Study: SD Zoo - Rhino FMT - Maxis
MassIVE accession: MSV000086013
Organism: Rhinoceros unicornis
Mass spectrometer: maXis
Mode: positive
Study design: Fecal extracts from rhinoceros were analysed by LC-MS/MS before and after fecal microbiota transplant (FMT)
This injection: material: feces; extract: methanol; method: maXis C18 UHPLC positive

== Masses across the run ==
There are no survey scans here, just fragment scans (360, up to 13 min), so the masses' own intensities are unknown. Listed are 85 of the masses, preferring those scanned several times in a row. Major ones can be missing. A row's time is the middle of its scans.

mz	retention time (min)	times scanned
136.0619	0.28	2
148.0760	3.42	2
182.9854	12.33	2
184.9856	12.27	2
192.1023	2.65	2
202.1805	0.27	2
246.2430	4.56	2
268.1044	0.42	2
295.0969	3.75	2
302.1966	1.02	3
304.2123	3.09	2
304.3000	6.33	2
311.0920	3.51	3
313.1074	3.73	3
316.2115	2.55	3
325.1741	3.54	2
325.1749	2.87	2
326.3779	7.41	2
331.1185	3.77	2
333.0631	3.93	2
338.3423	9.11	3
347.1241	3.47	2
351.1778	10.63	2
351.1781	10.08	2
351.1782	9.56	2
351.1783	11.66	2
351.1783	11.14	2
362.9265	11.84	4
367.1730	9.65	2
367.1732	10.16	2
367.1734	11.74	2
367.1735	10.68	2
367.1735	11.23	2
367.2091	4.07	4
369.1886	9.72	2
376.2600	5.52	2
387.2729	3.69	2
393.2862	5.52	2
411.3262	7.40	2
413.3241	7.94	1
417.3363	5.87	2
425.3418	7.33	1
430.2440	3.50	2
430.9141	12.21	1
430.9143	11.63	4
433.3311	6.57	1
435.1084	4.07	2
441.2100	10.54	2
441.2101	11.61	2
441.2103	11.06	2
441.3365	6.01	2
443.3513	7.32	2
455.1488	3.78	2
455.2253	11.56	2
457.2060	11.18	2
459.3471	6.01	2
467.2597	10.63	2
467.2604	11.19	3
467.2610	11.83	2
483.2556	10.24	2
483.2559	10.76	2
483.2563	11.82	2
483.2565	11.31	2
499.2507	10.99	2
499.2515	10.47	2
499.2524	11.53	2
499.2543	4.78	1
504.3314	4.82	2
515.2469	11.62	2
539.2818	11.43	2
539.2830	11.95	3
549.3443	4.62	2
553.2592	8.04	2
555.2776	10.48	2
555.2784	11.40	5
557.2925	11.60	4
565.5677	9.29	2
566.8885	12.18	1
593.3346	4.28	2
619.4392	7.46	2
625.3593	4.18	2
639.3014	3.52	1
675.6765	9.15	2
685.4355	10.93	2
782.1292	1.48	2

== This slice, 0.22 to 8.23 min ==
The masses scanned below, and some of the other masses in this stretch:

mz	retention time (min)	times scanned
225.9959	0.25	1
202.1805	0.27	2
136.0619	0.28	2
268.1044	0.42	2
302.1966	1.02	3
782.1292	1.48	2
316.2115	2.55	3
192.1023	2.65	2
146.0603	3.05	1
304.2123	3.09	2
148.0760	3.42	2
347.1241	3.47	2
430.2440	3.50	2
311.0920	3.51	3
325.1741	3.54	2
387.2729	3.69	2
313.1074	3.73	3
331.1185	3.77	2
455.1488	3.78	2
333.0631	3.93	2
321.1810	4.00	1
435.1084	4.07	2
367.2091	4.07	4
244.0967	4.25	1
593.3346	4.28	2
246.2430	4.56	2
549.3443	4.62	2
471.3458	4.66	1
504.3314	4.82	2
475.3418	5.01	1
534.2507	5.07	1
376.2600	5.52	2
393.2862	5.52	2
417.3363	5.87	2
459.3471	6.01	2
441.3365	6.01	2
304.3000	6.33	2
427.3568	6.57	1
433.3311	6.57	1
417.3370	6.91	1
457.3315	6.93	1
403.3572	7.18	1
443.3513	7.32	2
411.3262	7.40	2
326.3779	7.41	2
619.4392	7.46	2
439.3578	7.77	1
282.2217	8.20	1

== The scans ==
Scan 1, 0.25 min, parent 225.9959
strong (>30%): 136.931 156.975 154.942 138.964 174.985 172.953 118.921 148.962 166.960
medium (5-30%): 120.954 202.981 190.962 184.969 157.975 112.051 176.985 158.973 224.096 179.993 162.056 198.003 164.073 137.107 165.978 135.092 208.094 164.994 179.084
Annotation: Reads as inorganic or metal-containing ion. (p = 0.80)

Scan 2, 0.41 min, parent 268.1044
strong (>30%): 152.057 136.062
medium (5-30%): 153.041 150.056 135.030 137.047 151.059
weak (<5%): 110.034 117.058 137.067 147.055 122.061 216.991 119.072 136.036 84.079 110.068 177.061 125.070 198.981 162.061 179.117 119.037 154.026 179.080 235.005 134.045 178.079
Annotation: Ion C10H14N5O4+, likely [M+H]+ of C10H13N5O4; structure open. (p = 0.97).
Peak assignments:
  110.034 C4H4N3O+ (C6H10N2O3 lost)
  135.030 C5H3N4O+ (C5H11NO3 lost)
  136.062 C5H6N5+ (C5H8O4 lost)
  137.047 C5H5N4O+ (C5H9NO3 lost)
  150.056 C8H8NO2+ (C2H6N4O2 lost)
  152.057 C5H6N5O+ (C5H8O3 lost)
  153.041 C5H5N4O2+ (C5H9NO2 lost)

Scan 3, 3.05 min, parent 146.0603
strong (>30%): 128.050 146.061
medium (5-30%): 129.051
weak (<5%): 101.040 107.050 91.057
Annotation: The ion is C9H8NO+. This scan alone may not settle the call. (p = 0.95).
Peak assignments:
  128.050 C9H6N+ (H2O lost)
  146.061 precursor

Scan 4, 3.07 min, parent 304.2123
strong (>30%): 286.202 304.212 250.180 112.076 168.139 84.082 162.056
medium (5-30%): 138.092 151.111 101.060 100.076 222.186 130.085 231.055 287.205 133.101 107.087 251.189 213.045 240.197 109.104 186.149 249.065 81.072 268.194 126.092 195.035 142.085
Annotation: Ion C15H30NO5+, likely [M+H]+ of C15H29NO5; structure open. (p = 0.98).
Peak assignments:
  100.076 C5H10NO+
  101.060 C5H9O2+
  112.076 C6H10NO+ (C9H20O4 lost)
  126.092 C7H12NO+ (C8H18O4 lost)
  133.101 C10H13+
  138.092 C8H12NO+
  151.111 C10H15O+
  168.139 C10H18NO+ (C5H12O4 lost)
  186.149 C10H20NO2+ (C5H10O3 lost)
  222.186 C14H24NO+
  240.197 C14H26NO2+ (CH2O2 + H2O lost)
  250.180 C15H24NO2+ (3 H2O lost)
  251.189 C15H25NO2+•
  286.202 C15H28NO4+ (H2O lost)
  304.212 precursor
Candidates for C15H29NO5 [M+H]+, with the chance of each:
  O=C(O)CCCCCCCC(O)CNCCCCC(=O)O (in silico): 11%
  not listed: 89%

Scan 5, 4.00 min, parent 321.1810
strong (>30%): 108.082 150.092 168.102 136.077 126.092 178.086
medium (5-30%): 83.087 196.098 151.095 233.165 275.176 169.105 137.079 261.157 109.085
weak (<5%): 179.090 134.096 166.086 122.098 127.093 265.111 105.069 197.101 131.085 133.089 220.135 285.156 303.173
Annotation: Ion C17H25N2O4+, likely [M+H]+ of C17H24N2O4; structure open. (p = 0.90).
Peak assignments:
  108.082 C7H10N+
  126.092 C7H12NO+ (C10H13NO3 lost)
  134.096 C9H12N+ (C8H13NO4 lost)
  136.077 C8H10NO+ (C9H15NO3 lost)
  150.092 C9H12NO+ (C8H13NO3 lost)
  166.086 C9H12NO2+ (C8H13NO2 lost)
  168.102 C9H14NO2+ (C8H11NO2 lost)
  178.086 C10H12NO2+ (C7H13NO2 lost)
  196.098 C10H14NO3+ (C7H11NO lost)
  233.165 C14H21N2O+ (C3H4O3 lost)
  275.176 C16H23N2O2+ (CH2O2 lost)

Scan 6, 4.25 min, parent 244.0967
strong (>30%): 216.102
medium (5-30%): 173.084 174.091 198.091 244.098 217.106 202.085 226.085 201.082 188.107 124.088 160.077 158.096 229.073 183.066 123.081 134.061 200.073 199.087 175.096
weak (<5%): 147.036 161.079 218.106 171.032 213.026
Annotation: Formula only (level 4): C14H13NO3, [M+H]+.
Peak assignments:
  123.081 C8H11O+ (C6H3NO2 lost)
  134.061 C8H8NO+ (C6H6O2 lost)
  158.096 C11H12N+ (C3H2O3 lost)
  160.077 C10H10NO+ (C4H4O2 lost)
  173.084 C11H11NO+•
  174.091 C11H12NO+ (C3H2O2 lost)
  188.107 C12H14NO+ (C2O2 lost)
  198.091 C13H12NO+ (CH2O2 lost)
  216.102 C13H14NO2+ (CO lost)
  244.098 precursor

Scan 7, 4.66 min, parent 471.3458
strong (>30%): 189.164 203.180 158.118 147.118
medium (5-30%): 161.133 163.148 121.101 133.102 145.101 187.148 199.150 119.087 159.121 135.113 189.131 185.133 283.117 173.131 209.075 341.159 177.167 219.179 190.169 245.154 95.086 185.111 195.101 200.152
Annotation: Ion C30H47O4+, likely [M+H]+ of C30H46O4; structure open. (p = 0.92).
Peak assignments:
  95.086 C7H11+
  119.087 C9H11+
  121.101 C9H13+
  133.102 C10H13+
  145.101 C11H13+
  147.118 C11H15+
  161.133 C12H17+
  163.148 C12H19+
  185.133 C14H17+
  187.148 C14H19+
  189.164 C14H21+
  195.101 C11H15O3+
  203.180 C15H23+
  245.154 C16H21O2+

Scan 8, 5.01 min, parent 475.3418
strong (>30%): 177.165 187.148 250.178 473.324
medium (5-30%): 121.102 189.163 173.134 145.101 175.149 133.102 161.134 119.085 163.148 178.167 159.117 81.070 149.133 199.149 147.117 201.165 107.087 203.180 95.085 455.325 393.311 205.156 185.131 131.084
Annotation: The ion is C29H47O5+. (p = 0.98).
Peak assignments:
  81.070 C6H9+
  95.085 C7H11+
  119.085 C9H11+
  121.102 C9H13+
  133.102 C10H13+
  145.101 C11H13+
  147.117 C11H15+
  149.133 C11H17+
  159.117 C12H15+
  161.134 C12H17+
  163.148 C12H19+
  173.134 C13H17+
  175.149 C13H19+
  177.165 C13H21+
  187.148 C14H19+
  189.163 C14H21+
  199.149 C15H19+
  201.165 C15H21+
  203.180 C15H23+

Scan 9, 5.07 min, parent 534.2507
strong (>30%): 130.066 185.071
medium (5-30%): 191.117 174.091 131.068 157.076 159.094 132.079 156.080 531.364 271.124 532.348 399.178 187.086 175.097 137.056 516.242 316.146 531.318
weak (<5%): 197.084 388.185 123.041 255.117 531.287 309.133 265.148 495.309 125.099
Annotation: Small ions: 157.076 C10H9N2+, 130.066 C9H8N+. Often a marker: 130.066 (indole methylene); isomers are possible. Formula: undetermined. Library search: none.

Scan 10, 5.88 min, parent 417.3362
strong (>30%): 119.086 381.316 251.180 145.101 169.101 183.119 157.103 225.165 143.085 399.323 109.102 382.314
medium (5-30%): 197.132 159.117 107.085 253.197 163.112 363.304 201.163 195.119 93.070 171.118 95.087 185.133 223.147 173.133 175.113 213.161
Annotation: The ion is C27H45O3+. (p = 1.00).
Peak assignments:
  93.070 C7H9+
  107.085 C8H11+
  109.102 C8H13+
  119.086 C9H11+
  143.085 C11H11+
  145.101 C11H13+
  157.103 C12H13+
  159.117 C12H15+
  163.112 C11H15O+
  169.101 C13H13+
  173.133 C13H17+
  175.113 C12H15O+
  185.133 C14H17+
  197.132 C15H17+
  201.163 C15H21+
  225.165 C17H21+
  363.304 C27H39+ (3 H2O lost)
  381.316 C27H41O+ (2 H2O lost)

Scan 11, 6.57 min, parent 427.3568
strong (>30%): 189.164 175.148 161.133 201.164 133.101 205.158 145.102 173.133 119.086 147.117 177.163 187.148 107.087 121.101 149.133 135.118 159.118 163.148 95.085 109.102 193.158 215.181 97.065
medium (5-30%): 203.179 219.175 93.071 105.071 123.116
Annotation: The ion is C29H47O2+. (p = 1.00).
Peak assignments:
  93.071 C7H9+
  95.085 C7H11+
  97.065 C6H9O+
  105.071 C8H9+
  109.102 C8H13+
  119.086 C9H11+
  121.101 C9H13+
  123.116 C9H15+
  133.101 C10H13+
  135.118 C10H15+
  145.102 C11H13+
  147.117 C11H15+
  149.133 C11H17+
  159.118 C12H15+
  161.133 C12H17+
  163.148 C12H19+
  173.133 C13H17+
  175.148 C13H19+
  177.163 C13H21+
  187.148 C14H19+
  189.164 C14H21+
  193.158 C13H21O+
  201.164 C15H21+
  203.179 C15H23+
  205.158 C14H21O+
  215.181 C16H23+
  219.175 C15H23O+

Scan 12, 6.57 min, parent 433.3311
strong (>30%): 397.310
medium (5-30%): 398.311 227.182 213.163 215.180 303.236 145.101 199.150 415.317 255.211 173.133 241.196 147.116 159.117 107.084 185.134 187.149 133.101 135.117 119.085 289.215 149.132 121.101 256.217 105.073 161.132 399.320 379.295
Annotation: Neutral formula C27H46O5 ([M+H-H2O]+); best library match trihydroxycholestanoic acid, SMILES CC(CCCC(C)C1CCC2C3C(O)CC4CC(O)CCC4(C)C3CC(O)C12C)C(=O)O.
Peak assignments:
  119.085 C9H11+
  121.101 C9H13+
  133.101 C10H13+
  135.117 C10H15+
  145.101 C11H13+
  147.116 C11H15+
  149.132 C11H17+
  159.117 C12H15+
  161.132 C12H17+
  173.133 C13H17+
  187.149 C14H19+
  215.180 C16H23+
  241.196 C18H25+ (C9H20O4 lost)
  255.211 C19H27+ (C8H18O4 lost)
  397.310 C27H41O2+ (2 H2O lost)

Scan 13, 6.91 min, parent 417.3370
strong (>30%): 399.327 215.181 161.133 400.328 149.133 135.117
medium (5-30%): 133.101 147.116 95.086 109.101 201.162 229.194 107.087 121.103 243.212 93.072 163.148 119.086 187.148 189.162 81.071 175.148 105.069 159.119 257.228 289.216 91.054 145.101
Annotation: The ion is C27H45O3+. (p = 1.00). Likely class: Steroids and steroid derivatives.
Peak assignments:
  81.071 C6H9+
  91.054 C7H7+
  95.086 C7H11+
  107.087 C8H11+
  109.101 C8H13+
  119.086 C9H11+
  121.103 C9H13+
  133.101 C10H13+
  135.117 C10H15+
  145.101 C11H13+
  149.133 C11H17+
  161.133 C12H17+
  163.148 C12H19+
  175.148 C13H19+
  187.148 C14H19+
  215.181 C16H23+
  243.212 C18H27+ (C9H18O3 lost)
  257.228 C19H29+ (C8H16O3 lost)
  289.216 C19H29O2+ (C8H16O lost)
  399.327 C27H43O2+ (H2O lost)

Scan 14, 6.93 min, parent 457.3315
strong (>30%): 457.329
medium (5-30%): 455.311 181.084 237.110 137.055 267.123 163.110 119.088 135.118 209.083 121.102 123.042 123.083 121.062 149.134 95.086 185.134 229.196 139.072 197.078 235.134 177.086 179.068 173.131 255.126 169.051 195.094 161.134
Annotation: Small ions: 149.134 C11H17+, 121.102 C9H13+, 95.086 C7H11+. Formula: undetermined. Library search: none.

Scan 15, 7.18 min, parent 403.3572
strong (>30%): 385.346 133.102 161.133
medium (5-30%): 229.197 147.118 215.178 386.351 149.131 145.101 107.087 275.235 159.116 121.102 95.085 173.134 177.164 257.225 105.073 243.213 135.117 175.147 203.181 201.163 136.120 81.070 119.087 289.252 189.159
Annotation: The ion is C27H47O2+. (p = 1.00).
Peak assignments:
  81.070 C6H9+
  95.085 C7H11+
  107.087 C8H11+
  121.102 C9H13+
  133.102 C10H13+
  135.117 C10H15+
  145.101 C11H13+
  147.118 C11H15+
  159.116 C12H15+
  161.133 C12H17+
  177.164 C13H21+
  201.163 C15H21+
  203.181 C15H23+
  257.225 C19H29+ (C8H18O2 lost)
  289.252 C20H33O+ (C7H14O lost)
  385.346 C27H45O+ (H2O lost)
Candidates, with the chance of each:
  CC(CO)CCCC(C)C1CCC2C3CCC4CC(O)CCC4(C)C3CC(O)C12C as [M+H-H2O]+ (in silico): 7%
  26-hydroxycholesterol, CC(CO)CCCC(C)C1CCC2C3CC=C4CC(O)CCC4(C)C3CCC12C as [M+H]+: 5%
  not listed: 88%

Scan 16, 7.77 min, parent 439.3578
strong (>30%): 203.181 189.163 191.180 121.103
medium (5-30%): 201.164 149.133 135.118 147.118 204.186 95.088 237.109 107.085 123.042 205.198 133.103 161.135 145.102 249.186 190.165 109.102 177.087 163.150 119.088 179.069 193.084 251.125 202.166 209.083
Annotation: The ion is C30H47O2+. (p = 1.00).
Peak assignments:
  107.085 C8H11+
  109.102 C8H13+
  135.118 C10H15+
  145.102 C11H13+
  147.118 C11H15+
  149.133 C11H17+
  189.163 C14H21+
  191.180 C14H23+
  201.164 C15H21+
  203.181 C15H23+
  249.186 C16H25O2+ (C14H22 lost)

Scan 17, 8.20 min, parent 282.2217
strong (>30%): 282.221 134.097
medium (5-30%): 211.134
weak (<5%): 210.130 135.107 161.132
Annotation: The ion is C20H28N+. (p = 1.00).
Peak assignments:
  134.097 C9H12N+ (C11H16 lost)
  161.132 C12H17+ (C8H11N lost)
  282.221 precursor
Candidates for C20H27N [M+H]+, with the chance of each:
  N-phenyl-4-(2,4,4-trimethylpentan-2-yl)aniline, CC(C)(C)CC(C)(C)c1ccc(Nc2ccccc2)cc1: 26%
  not listed: 74%

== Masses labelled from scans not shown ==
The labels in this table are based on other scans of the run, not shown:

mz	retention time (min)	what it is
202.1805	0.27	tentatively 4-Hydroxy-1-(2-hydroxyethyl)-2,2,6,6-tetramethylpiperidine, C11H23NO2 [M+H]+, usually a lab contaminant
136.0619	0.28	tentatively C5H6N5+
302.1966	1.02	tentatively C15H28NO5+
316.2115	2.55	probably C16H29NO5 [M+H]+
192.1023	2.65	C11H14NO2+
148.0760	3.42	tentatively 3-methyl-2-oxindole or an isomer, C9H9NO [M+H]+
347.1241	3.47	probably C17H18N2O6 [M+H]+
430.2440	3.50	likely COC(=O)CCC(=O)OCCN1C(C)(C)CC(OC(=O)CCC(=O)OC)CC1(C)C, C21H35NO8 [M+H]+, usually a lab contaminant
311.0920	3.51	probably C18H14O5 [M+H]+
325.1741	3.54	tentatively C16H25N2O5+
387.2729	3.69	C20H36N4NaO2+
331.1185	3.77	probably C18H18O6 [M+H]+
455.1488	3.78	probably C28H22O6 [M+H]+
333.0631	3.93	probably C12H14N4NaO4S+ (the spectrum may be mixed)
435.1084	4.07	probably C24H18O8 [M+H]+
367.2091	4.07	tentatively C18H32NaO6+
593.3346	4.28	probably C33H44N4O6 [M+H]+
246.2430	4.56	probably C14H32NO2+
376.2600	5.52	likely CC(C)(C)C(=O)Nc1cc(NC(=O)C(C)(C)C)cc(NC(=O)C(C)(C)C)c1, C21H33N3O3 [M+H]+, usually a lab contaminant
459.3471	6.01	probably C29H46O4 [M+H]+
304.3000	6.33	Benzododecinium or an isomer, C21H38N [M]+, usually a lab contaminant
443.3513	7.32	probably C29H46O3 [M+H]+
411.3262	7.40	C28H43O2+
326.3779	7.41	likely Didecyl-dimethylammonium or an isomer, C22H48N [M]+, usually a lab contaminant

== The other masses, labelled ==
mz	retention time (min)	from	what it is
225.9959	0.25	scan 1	probably an inorganic or metal-containing ion
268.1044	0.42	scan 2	probably C10H13N5O4 [M+H]+
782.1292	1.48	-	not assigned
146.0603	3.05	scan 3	probably C9H8NO+
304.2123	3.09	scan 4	probably C15H29NO5 [M+H]+
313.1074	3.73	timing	probably [M+H-H2O]+ of the molecule that gives 331.1185 (C18H18O6)
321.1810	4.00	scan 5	probably C17H24N2O4 [M+H]+
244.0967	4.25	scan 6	probably C14H13NO3 [M+H]+
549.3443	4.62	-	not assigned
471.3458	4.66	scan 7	probably C30H46O4 [M+H]+
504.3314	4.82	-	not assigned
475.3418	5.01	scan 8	C29H47O5+
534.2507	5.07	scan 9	not assigned
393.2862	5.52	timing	probably [M+NH4]+ of the molecule that gives 376.2600 (C21H33N3O3), usually a lab contaminant
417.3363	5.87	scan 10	C27H45O3+
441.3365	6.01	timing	probably [M+H-H2O]+ of the molecule that gives 459.3471 (C29H46O4)
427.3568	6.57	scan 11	C29H47O2+
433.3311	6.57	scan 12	putatively trihydroxycholestanoic acid, C27H46O5 [M+H-H2O]+
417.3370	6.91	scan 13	C27H45O3+
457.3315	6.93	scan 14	not assigned
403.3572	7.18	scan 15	C27H47O2+
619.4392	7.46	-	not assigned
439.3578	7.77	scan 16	C30H47O2+
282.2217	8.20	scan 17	C20H28N+

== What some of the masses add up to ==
- At 3.77 min, 2 masses probably come from one molecule, C18H18O6: 331.1185 [M+H]+ and 313.1074 [M+H-H2O]+.
- At 5.52 min, 2 masses probably come from one molecule, likely CC(C)(C)C(=O)Nc1cc(NC(=O)C(C)(C)C)cc(NC(=O)C(C)(C)C)c1 (C21H33N3O3), usually a lab contaminant: 376.2600 [M+H]+ and 393.2862 [M+NH4]+.
- At 6.01 min, 2 masses probably come from one molecule, C29H46O4: 459.3471 [M+H]+ and 441.3365 [M+H-H2O]+.